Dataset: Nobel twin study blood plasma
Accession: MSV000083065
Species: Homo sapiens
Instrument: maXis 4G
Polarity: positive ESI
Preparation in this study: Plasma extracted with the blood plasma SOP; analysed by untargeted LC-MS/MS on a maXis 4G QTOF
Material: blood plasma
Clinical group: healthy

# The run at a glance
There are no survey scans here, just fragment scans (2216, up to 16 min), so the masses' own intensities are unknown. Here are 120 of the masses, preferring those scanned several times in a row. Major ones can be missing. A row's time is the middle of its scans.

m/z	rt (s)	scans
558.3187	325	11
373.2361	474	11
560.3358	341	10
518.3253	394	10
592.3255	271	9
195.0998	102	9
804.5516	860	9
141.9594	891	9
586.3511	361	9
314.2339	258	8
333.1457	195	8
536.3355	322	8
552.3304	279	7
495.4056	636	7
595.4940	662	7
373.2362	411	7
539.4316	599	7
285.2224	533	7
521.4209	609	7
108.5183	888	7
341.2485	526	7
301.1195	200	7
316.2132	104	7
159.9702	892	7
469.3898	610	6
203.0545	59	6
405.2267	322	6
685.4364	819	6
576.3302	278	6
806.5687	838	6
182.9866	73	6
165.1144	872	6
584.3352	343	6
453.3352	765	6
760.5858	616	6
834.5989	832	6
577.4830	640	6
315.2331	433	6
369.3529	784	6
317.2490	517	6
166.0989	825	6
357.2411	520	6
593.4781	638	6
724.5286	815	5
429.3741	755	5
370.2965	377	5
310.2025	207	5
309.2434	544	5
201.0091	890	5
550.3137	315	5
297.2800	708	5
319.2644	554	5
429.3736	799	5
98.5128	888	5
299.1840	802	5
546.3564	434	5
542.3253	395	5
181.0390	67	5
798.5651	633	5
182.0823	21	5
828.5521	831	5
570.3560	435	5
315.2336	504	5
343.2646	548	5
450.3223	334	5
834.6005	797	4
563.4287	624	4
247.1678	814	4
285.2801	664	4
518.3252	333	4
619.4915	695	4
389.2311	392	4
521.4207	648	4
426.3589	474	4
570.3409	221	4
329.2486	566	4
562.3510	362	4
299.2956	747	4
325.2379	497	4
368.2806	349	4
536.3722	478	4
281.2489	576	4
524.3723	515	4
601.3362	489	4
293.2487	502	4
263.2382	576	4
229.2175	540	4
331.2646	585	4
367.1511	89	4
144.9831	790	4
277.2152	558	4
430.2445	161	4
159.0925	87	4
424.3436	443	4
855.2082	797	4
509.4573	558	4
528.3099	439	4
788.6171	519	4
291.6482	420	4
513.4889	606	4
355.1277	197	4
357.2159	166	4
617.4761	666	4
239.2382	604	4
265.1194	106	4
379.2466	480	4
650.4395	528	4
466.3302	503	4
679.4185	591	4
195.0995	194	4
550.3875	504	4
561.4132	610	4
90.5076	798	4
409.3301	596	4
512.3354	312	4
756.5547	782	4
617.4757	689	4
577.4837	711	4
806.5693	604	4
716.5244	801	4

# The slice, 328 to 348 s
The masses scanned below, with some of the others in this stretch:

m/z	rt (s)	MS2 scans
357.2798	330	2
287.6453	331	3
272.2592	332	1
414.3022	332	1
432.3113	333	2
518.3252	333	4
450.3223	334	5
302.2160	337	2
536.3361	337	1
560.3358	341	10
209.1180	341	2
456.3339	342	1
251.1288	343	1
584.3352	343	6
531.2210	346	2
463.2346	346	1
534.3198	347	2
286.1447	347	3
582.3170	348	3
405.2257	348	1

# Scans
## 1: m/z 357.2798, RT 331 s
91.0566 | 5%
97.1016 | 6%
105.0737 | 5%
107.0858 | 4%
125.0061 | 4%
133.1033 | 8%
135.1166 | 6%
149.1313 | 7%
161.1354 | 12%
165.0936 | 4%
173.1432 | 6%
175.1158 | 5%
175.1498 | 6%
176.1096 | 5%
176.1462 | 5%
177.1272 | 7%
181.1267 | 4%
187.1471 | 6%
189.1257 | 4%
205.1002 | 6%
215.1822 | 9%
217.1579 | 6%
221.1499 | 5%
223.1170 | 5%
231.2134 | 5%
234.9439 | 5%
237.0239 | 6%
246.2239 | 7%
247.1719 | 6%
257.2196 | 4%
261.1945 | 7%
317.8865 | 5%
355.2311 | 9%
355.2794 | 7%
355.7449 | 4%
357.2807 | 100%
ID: Best ion formula, uncertain: C24H37O2+.

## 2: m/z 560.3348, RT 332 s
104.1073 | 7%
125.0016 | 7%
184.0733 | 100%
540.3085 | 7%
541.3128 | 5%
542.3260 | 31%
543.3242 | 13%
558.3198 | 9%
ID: Likely formula C28H50NO8P ([M+H]+, ion C28H51NO8P+). Class: Glycerophospholipids.
Annotated peaks:
- 104.1073 C5H14NO+
- 125.0016 C2H6O4P+
- 184.0733 C5H15NO4P+
- 542.3260 C28H49NO7P+ (loss of H2O)

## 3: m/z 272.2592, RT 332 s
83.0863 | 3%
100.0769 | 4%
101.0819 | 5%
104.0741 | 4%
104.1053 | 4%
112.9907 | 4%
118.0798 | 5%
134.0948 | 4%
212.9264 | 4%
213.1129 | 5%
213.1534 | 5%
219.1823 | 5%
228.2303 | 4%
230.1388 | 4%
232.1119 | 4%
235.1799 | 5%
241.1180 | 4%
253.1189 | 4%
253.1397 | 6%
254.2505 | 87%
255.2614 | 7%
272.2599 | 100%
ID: Likely formula C16H33NO2 ([M+H]+, ion C16H34NO2+).
Annotated peaks:
- 83.0863 C6H11+ (loss of C10H23NO2)
- 100.0769 C5H10NO+ (loss of C11H24O)
- 254.2505 C16H32NO+ (loss of H2O)
- 272.2599 C16H34NO2+ (precursor)

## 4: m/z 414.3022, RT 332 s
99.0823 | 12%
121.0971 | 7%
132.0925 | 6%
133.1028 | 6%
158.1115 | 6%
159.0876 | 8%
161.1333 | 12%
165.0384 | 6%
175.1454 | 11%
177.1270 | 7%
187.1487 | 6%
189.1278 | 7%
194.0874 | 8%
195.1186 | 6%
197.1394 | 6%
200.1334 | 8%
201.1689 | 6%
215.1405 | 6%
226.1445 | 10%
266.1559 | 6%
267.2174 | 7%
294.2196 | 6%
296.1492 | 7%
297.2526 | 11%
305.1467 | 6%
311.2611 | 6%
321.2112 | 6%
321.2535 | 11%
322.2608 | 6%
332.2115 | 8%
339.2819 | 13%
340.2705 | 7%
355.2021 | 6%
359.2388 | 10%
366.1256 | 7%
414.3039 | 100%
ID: Composition C26H40NO3+; not identified further. This scan alone may not settle the call.

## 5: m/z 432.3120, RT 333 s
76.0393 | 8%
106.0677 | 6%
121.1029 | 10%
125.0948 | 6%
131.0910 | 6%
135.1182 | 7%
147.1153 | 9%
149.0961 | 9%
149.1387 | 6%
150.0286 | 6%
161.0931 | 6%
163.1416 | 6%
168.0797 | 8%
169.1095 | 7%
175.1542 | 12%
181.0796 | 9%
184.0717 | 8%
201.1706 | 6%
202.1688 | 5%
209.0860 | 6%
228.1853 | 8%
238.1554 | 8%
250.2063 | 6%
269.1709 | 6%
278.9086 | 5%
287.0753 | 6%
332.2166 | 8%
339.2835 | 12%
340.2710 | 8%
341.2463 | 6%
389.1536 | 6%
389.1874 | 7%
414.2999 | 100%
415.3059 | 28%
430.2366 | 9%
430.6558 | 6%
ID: Composition C26H42NO4+; not identified further.
Annotated peaks:
- 76.0393 C2H6NO2+
- 121.1029 C9H13+
- 135.1182 C10H15+
- 149.0961 C10H13O+
- 341.2463 C23H33O2+ (loss of C3H9NO2)
- 414.2999 C26H40NO3+ (loss of H2O)

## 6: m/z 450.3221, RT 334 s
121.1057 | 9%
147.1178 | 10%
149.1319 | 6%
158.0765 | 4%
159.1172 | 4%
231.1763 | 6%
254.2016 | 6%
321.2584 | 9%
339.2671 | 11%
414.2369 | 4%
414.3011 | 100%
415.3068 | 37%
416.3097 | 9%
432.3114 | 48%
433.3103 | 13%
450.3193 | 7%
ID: Formula C26H43NO5, ion [M+H]+. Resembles Glycoursodeoxycholic acid (CC(CCC(=O)NCC(=O)O)C1CCC2C3C(O)CC4CC(O)CCC4(C)C3CCC12C) but not peak for peak; possibly an isomer. Could also be Glycohyodeoxycholic acid (CC(CCC(=O)NCC(=O)O)C1CCC2C3CC(O)C4CC(O)CCC4(C)C3CCC12C).
Annotated peaks:
- 321.2584 C24H33+
- 339.2671 C24H35O+
- 414.3011 C26H40NO3+ (loss of 2 H2O)
- 432.3114 C26H42NO4+ (loss of H2O)
- 450.3193 C26H44NO5+ (precursor)

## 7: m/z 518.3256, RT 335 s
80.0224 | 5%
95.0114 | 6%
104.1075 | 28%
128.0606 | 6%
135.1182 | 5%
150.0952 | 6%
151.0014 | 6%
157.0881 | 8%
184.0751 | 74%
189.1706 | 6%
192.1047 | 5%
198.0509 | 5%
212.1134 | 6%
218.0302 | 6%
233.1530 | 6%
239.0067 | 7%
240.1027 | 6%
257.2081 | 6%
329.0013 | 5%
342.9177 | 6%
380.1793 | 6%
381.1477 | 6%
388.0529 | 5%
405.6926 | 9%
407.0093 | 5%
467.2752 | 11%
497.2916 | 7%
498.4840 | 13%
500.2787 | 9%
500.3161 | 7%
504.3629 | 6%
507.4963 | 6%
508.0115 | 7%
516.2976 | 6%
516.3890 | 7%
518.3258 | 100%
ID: Fragments are those of a lysophosphatidylcholine. Mass fits LPC 18:3, C26H48NO7P, as [M+H]+.
Annotated peaks:
- 104.1075 C5H14NO+
- 135.1182 C10H15+
- 233.1530 C15H21O2+
- 240.1027 C15H14NO2+
- 500.3161 C26H47NO6P+ (loss of H2O)
- 518.3258 C26H49NO7P+ (precursor)

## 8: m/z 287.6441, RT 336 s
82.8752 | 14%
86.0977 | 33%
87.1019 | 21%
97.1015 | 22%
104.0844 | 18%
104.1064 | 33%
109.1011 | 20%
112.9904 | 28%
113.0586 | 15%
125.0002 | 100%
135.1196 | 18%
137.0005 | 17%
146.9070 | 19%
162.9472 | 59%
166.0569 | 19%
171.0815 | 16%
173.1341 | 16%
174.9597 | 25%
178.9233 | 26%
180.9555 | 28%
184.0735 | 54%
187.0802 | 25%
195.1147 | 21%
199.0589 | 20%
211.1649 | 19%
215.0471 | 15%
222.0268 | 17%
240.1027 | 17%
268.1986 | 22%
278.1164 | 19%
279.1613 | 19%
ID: Low-mass fragments fit 86.0977 C5H12N+. Formula: undetermined. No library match.

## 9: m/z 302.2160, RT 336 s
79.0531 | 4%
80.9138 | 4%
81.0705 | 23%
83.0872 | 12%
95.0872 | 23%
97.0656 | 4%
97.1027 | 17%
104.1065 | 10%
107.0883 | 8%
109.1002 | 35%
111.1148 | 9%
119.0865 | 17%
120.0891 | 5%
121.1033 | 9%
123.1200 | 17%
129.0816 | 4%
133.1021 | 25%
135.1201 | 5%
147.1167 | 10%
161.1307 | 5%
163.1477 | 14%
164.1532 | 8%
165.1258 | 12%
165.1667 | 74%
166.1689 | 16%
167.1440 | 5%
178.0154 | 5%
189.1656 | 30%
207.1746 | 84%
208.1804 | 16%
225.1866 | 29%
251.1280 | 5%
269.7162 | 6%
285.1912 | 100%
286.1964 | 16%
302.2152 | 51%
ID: Composition C16H32NO2S+; not identified further.
Annotated peaks:
- 81.0705 C6H9+
- 83.0872 C6H11+
- 95.0872 C7H11+
- 97.0656 C6H9O+
- 97.1027 C7H13+
- 104.1065 C5H14NO+ (loss of C11H18OS)
- 109.1002 C8H13+ (loss of C8H19NO2S)
- 119.0865 C9H11+
- 133.1021 C10H13+
- 147.1167 C11H15+
- 163.1477 C12H19+
- 167.1440 C11H19O+ (loss of C5H13NOS)
- 189.1656 C14H21+
- 207.1746 C14H23O+
- 225.1866 C14H25O2+ (loss of C2H7NS)
- 285.1912 C16H29O2S+ (loss of NH3)
- 302.2152 C16H32NO2S+ (precursor)

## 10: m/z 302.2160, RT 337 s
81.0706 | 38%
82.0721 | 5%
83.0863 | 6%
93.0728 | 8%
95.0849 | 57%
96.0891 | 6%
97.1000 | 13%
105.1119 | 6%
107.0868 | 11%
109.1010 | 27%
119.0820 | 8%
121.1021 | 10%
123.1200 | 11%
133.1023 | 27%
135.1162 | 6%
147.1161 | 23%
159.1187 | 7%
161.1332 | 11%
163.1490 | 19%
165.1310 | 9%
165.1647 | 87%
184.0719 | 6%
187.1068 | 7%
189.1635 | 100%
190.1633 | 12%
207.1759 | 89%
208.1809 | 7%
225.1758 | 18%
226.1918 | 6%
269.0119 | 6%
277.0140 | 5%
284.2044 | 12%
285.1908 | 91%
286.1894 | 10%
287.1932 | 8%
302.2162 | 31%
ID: Likely formula C16H31NO2S ([M+H]+, ion C16H32NO2S+).
Annotated peaks:
- 81.0706 C6H9+
- 83.0863 C6H11+
- 95.0849 C7H11+
- 107.0868 C8H11+
- 109.1010 C8H13+ (loss of C8H19NO2S)
- 121.1021 C9H13+
- 133.1023 C10H13+
- 135.1162 C10H15+
- 147.1161 C11H15+
- 159.1187 C12H15+
- 161.1332 C12H17+
- 163.1490 C12H19+
- 165.1647 C12H21+ (loss of C4H11NO2S)
- 189.1635 C14H21+
- 190.1633 C10H24NS+ (loss of C6H8O2)
- 207.1759 C14H23O+
- 284.2044 C16H30NOS+ (loss of H2O)
- 285.1908 C16H29O2S+ (loss of NH3)
- 302.2162 C16H32NO2S+ (precursor)

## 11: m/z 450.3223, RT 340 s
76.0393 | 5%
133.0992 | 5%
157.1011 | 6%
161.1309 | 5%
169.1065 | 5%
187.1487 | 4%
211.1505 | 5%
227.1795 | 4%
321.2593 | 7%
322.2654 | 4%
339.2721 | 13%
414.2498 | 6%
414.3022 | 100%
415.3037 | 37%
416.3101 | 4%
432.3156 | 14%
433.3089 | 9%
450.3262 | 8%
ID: Glycoursodeoxycholic acid, CC(CCC(=O)NCC(=O)O)C1CCC2C3C(O)CC4CC(O)CCC4(C)C3CCC12C or a close isomer (C26H43NO5, [M+H]+).
Annotated peaks:
- 76.0393 C2H6NO2+
- 157.1011 C12H13+
- 187.1487 C14H19+
- 211.1505 C16H19+
- 227.1795 C17H23+
- 321.2593 C24H33+
- 339.2721 C24H35O+
- 414.3022 C26H40NO3+ (loss of 2 H2O)
- 432.3156 C26H42NO4+ (loss of H2O)
- 450.3262 C26H44NO5+ (precursor)

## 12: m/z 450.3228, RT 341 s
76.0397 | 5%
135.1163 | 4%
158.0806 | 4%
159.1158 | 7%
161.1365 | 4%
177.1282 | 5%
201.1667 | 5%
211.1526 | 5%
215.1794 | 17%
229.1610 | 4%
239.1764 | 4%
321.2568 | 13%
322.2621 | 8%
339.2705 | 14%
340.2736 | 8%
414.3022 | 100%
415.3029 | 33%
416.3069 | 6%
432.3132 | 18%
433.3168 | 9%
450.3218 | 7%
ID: Glycoursodeoxycholic acid, CC(CCC(=O)NCC(=O)O)C1CCC2C3C(O)CC4CC(O)CCC4(C)C3CCC12C or a close isomer (C26H43NO5, [M+H]+). Class: Steroids and steroid derivatives.
Annotated peaks:
- 76.0397 C2H6NO2+
- 135.1163 C10H15+
- 158.0806 C7H12NO3+
- 177.1282 C12H17O+
- 215.1794 C16H23+
- 229.1610 C16H21O+
- 321.2568 C24H33+
- 322.2621 C16H36NO5+ (loss of C10H8)
- 339.2705 C24H35O+
- 414.3022 C26H40NO3+ (loss of 2 H2O)
- 432.3132 C26H42NO4+ (loss of H2O)
- 450.3218 C26H44NO5+ (precursor)

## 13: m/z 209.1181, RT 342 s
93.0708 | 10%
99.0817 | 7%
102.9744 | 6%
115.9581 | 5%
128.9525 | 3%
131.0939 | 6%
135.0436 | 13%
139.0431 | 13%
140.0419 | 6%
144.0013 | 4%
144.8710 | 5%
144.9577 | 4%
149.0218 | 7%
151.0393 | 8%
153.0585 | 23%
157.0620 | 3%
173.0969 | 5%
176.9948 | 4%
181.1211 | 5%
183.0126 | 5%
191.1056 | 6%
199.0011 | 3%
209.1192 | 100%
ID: Likely formula C12H16O3 ([M+H]+, ion C12H17O3+).

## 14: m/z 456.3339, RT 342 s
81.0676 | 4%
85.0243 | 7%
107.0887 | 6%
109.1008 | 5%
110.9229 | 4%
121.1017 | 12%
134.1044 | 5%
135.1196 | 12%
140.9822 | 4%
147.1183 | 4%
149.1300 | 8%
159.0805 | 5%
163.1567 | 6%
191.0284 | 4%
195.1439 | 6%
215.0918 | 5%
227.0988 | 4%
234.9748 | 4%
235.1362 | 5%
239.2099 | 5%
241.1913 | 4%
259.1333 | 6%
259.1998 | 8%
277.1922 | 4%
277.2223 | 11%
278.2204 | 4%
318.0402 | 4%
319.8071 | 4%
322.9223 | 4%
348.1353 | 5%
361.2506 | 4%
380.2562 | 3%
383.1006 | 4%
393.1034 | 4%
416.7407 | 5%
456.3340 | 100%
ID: Best ion formula, uncertain: C25H46NO6+. This scan alone may not settle the call.

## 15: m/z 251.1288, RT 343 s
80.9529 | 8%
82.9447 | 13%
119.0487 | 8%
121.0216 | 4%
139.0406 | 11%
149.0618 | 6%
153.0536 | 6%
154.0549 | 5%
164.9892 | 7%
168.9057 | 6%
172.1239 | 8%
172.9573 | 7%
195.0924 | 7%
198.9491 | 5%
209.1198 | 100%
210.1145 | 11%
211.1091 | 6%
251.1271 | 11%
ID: Best ion formula, uncertain: C14H19O4+.
Annotated peaks:
- 119.0487 C8H7O+ (loss of C6H12O3)
- 139.0406 C7H7O3+ (loss of C7H12O)
- 209.1198 C12H17O3+ (loss of C2H2O)
- 251.1271 C14H19O4+ (precursor)

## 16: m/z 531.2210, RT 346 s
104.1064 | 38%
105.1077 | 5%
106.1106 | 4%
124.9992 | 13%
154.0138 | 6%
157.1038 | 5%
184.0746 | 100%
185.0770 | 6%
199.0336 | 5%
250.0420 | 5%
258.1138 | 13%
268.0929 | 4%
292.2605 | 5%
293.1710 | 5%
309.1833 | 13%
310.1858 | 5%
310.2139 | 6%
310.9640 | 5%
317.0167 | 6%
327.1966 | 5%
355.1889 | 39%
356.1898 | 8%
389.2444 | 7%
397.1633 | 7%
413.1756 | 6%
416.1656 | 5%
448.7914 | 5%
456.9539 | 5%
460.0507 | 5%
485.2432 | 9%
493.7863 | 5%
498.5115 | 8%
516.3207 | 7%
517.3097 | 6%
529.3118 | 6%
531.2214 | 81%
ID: Losses from the precursor: C6H8O6 to 355.1889. Low-mass fragments fit 154.0138 C6H4NO4+, 104.1064 C5H14NO+. Formula: undetermined. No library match.

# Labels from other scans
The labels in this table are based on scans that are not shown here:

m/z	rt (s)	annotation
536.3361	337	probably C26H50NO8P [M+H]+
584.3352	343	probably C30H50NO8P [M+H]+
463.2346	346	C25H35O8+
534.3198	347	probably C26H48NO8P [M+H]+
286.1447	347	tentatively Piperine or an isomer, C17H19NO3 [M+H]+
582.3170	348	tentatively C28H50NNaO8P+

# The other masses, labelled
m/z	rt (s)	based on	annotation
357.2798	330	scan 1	tentatively C24H37O2+
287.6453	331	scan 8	not assigned
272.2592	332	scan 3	probably C16H33NO2 [M+H]+
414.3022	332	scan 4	probably C26H40NO3+
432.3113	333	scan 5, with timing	probably [M+H-H2O]+ of the molecule that gives 450.3223 (Glycoursodeoxycholic acid or an isomer)
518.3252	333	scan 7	LPC 18:3, C26H48NO7P [M+H]+
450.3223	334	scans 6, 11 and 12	Glycoursodeoxycholic acid or an isomer, C26H43NO5 [M+H]+
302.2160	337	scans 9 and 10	probably C16H31NO2S [M+H]+
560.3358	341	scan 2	probably C28H50NO8P [M+H]+
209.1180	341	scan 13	probably C12H16O3 [M+H]+
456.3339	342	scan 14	tentatively C25H46NO6+
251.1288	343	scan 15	tentatively C14H19O4+
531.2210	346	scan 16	not assigned
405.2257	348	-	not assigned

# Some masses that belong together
- At 334 s, 2 masses probably come from one molecule, Glycoursodeoxycholic acid or an isomer (C26H43NO5): 450.3223 [M+H]+ and 432.3113 [M+H-H2O]+.